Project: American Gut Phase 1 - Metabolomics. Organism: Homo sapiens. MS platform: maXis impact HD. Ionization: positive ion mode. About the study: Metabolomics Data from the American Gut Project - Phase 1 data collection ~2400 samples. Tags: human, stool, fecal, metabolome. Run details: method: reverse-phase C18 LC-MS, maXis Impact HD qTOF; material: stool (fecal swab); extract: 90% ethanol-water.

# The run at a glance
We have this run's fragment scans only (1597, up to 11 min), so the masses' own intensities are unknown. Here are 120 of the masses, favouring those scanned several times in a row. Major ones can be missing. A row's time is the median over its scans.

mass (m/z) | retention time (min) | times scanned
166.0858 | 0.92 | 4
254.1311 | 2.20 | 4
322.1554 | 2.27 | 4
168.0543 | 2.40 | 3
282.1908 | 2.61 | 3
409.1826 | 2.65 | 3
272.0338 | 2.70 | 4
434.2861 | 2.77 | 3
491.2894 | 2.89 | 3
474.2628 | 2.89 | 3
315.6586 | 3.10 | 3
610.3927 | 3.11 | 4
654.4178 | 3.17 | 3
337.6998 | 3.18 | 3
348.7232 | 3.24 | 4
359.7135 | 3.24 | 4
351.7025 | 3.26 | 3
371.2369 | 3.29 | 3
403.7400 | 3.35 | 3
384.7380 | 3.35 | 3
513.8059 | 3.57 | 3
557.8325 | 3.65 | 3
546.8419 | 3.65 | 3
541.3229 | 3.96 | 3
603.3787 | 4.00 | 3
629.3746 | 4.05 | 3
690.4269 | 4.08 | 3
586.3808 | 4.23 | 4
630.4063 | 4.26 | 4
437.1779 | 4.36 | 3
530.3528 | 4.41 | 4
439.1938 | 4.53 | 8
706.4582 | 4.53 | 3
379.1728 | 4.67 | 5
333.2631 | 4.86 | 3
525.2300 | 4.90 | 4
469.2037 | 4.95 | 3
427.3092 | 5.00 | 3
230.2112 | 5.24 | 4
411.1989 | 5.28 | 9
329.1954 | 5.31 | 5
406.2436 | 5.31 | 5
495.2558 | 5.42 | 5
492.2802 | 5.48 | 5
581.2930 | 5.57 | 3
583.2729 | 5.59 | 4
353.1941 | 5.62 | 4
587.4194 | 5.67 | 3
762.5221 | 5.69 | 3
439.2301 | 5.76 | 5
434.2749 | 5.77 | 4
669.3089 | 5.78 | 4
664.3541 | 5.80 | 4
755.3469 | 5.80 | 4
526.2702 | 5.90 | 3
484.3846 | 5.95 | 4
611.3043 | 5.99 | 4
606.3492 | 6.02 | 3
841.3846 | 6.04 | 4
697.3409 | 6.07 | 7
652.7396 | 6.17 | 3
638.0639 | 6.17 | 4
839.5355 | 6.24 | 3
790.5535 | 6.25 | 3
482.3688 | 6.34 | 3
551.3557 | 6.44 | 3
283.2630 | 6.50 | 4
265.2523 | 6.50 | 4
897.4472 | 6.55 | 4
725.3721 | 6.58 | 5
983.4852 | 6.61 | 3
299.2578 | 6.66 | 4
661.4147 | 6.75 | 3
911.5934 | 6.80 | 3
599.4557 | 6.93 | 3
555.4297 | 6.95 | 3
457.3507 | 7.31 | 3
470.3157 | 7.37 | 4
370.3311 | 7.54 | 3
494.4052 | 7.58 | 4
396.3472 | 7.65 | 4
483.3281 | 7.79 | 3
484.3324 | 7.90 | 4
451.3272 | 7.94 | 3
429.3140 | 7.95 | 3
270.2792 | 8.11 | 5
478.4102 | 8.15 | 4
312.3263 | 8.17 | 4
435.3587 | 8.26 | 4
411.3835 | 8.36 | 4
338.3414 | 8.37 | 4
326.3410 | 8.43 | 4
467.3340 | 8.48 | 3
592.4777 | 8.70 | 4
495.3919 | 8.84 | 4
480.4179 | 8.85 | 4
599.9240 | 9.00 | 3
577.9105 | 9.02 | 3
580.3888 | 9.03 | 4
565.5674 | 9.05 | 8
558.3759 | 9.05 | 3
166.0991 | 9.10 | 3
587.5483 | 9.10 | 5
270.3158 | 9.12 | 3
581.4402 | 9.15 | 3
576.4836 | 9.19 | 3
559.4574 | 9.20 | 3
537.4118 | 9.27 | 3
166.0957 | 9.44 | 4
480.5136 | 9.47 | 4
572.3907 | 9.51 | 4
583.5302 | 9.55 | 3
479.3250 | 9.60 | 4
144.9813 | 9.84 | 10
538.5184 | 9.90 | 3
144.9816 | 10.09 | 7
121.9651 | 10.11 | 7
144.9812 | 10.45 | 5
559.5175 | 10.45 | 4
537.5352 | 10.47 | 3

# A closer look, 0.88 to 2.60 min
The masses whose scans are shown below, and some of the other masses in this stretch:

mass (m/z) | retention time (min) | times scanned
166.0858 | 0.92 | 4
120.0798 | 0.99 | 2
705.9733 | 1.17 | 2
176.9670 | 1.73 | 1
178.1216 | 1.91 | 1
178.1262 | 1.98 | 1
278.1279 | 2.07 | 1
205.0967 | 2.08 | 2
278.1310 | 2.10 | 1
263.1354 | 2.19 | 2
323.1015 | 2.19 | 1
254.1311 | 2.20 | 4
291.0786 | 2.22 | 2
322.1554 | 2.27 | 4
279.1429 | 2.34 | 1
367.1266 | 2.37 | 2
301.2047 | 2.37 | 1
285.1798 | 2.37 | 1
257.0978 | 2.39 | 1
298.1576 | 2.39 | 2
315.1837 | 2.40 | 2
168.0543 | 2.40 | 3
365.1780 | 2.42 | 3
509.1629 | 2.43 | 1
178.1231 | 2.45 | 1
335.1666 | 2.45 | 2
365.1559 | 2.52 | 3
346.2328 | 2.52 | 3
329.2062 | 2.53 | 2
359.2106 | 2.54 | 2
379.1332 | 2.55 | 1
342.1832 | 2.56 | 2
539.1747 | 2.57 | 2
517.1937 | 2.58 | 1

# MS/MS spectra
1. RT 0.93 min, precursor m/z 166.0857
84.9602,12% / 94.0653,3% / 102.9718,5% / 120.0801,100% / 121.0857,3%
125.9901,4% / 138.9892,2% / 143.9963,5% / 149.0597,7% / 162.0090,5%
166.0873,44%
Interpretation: [M+H]+ of C9H11NO2: Phenylalanine, NC(Cc1ccccc1)C(=O)O. (p = 0.91). Likely class: Carboxylic acids and derivatives. A better scan would help confirm this.
Structure candidates for C9H11NO2 [M+H]+, most likely first: Phenylalanine, NC(Cc1ccccc1)C(=O)O, p=91%; other, p=9%
Peak assignments: 120.0801: C8H10N+ phenylalanine immonium; 149.0597: C9H9O2+ (loss of NH3); 166.0873: precursor

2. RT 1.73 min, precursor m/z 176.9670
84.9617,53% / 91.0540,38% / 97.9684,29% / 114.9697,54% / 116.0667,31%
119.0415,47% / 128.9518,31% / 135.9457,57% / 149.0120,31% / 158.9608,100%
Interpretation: Likely inorganic or metal-containing ion. (p = 0.65)

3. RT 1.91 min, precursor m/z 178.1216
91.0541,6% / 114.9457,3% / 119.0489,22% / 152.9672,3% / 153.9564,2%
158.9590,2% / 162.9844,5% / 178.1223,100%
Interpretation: Ion formula probably C11H16NO+. (p = 0.51).
Peak assignments: 91.0541: C7H7+ (loss of C4H9NO); 119.0489: C8H7O+ (loss of C3H9N); 178.1223: precursor

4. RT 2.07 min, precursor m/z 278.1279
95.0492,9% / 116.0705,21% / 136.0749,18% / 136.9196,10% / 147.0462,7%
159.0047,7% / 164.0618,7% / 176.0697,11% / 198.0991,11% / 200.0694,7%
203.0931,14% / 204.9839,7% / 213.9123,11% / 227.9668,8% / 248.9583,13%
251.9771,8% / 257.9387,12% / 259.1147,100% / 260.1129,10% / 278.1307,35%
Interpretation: Low-mass fragments fit 116.0705 C5H10NO2+, 95.0492 C6H7O+.

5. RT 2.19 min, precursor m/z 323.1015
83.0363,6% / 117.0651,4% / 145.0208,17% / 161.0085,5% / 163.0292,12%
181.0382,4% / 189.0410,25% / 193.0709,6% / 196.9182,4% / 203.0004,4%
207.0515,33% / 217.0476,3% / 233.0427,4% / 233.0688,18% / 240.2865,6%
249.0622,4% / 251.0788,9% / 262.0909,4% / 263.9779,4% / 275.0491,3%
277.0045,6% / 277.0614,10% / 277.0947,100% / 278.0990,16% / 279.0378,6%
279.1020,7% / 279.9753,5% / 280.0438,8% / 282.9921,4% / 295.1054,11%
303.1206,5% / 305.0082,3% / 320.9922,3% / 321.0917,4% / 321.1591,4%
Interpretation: Ion formula probably C18H15N2O4+. A better scan would help confirm this.

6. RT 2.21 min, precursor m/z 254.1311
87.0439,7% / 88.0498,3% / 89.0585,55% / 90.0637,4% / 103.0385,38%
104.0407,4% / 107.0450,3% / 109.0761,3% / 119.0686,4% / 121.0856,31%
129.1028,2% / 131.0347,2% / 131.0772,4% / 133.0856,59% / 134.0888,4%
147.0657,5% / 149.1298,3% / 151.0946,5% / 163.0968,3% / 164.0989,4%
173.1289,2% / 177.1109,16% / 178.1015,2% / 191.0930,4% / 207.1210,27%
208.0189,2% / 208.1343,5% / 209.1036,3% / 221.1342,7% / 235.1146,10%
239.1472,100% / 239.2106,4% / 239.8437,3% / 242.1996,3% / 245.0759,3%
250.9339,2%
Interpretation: No annotation.

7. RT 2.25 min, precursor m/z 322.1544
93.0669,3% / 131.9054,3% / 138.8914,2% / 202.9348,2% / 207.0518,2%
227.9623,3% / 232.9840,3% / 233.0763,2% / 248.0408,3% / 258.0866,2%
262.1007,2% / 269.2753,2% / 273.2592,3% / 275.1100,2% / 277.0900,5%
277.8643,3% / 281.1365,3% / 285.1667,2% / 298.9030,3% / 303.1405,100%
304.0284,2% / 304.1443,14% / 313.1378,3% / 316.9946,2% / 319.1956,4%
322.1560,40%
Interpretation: Ion formula probably C19H20N3O2+. A better scan would help confirm this.

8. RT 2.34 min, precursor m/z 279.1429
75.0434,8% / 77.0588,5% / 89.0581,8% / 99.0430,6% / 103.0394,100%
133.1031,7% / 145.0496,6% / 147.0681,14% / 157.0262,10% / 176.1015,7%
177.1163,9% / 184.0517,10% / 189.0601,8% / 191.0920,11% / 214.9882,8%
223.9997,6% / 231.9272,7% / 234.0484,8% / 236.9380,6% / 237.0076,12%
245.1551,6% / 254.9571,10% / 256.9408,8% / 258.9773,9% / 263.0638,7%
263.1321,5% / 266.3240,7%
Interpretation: Ion formula probably C12H23O7+. A better scan would help confirm this. (p = 0.82).
Peak assignments: 75.0434: C3H7O2+; 77.0588: C3H9O2+; 99.0430: C5H7O2+ (loss of C7H16O5); 103.0394: C4H7O3+ (loss of C8H16O4); 145.0496: C6H9O4+ (loss of C6H14O3); 191.0920: C8H15O5+ (loss of C4H8O2)

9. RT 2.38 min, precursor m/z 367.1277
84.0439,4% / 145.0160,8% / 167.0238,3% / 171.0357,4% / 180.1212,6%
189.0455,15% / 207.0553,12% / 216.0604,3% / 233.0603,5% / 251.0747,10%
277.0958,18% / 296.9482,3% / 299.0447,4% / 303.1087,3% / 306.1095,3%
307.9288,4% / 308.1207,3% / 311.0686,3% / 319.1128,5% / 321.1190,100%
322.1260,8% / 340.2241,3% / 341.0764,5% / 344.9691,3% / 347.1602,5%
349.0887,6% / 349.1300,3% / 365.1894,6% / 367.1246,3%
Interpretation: Ion formula probably C20H19N2O5+. A better scan would help confirm this.

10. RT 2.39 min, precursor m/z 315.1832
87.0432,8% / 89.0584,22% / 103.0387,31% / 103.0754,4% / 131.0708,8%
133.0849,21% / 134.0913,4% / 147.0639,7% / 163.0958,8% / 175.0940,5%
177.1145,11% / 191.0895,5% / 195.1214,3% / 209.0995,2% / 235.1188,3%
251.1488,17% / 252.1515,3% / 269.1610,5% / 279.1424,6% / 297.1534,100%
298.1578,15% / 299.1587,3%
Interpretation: Probably not a sample metabolite as such: magnesium adduct ion, MgC15H31O3S+. (p = 0.50)

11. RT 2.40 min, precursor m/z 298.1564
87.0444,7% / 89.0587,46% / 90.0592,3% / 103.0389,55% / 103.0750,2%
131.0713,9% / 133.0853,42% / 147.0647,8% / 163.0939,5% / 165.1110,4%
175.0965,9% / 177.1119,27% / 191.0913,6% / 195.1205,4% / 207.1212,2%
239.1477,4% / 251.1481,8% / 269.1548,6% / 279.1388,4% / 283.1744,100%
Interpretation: Low-mass fragments fit 89.0587 C4H9O2+, 87.0444 C4H7O2+.

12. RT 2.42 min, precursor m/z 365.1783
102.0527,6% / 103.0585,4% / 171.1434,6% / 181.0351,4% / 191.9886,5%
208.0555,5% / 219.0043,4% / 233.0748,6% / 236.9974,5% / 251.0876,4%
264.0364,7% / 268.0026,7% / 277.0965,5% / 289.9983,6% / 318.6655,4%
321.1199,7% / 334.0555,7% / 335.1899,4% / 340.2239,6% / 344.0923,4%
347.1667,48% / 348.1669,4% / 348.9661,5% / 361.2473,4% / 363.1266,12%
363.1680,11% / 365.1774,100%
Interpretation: Mass differences fit H2O to 347.1667. Candidate ion formulas, none certain: C21H22FN4O+, score 0.20.

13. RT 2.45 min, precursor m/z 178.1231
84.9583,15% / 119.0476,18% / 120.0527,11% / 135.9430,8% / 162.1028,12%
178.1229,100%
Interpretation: Ion formula C11H16NO+; adduct and structure open. A better scan would help confirm this.

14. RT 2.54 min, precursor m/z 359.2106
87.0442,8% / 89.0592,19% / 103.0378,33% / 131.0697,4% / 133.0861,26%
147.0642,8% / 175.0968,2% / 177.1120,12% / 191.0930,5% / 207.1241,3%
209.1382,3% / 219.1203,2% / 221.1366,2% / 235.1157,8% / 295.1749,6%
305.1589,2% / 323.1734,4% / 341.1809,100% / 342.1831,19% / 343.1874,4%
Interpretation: Probably not a sample metabolite as such: magnesium adduct ion, MgC17H35O4S+. (p = 0.81)

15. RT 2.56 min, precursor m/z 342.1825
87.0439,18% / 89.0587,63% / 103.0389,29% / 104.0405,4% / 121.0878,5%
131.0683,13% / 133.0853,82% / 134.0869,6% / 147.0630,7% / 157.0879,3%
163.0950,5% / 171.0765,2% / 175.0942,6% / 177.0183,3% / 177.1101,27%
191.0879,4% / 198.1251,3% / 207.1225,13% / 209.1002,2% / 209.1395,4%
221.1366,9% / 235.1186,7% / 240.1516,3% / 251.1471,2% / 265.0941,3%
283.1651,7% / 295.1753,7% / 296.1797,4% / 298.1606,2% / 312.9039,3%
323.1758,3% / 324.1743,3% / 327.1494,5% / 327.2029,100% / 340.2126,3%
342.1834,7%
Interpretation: Probably not a sample metabolite as such: magnesium adduct ion, MgC18H28N3S+. (p = 0.64)

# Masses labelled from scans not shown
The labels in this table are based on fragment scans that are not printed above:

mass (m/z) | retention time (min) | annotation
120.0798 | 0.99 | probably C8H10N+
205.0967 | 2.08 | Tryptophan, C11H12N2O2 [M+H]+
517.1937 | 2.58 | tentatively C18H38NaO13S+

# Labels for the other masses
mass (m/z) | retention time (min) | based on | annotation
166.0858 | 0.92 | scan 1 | likely Phenylalanine, C9H11NO2 [M+H]+
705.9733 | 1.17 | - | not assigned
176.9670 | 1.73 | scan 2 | probably an inorganic or metal-containing ion
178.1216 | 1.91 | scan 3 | tentatively C11H16NO+
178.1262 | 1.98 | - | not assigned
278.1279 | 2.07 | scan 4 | not assigned
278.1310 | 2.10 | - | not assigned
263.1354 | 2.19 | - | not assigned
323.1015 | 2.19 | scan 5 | tentatively C18H15N2O4+
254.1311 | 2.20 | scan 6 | not assigned
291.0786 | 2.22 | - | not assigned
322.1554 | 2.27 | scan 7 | tentatively C19H20N3O2+
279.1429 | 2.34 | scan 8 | tentatively C12H23O7+
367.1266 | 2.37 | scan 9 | tentatively C20H19N2O5+
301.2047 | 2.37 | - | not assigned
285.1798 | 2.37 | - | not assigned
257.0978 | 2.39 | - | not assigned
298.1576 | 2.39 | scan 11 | not assigned
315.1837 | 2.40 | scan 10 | probably a magnesium adduct ion, in a PEG-type series, so probably a contaminant
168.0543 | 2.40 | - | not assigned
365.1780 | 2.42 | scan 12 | not assigned
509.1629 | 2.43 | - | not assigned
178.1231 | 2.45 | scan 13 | probably C11H16NO+
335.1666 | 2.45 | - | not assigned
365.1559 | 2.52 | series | probably an ethoxylated polymer, one of a series with steps of C2H4O
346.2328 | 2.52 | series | probably an ethoxylated polymer, one of a series with steps of C2H4O
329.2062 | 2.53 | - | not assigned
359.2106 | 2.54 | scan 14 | probably a magnesium adduct ion, in a PEG-type series, so probably a contaminant
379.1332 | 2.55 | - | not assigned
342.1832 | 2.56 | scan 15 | probably a magnesium adduct ion
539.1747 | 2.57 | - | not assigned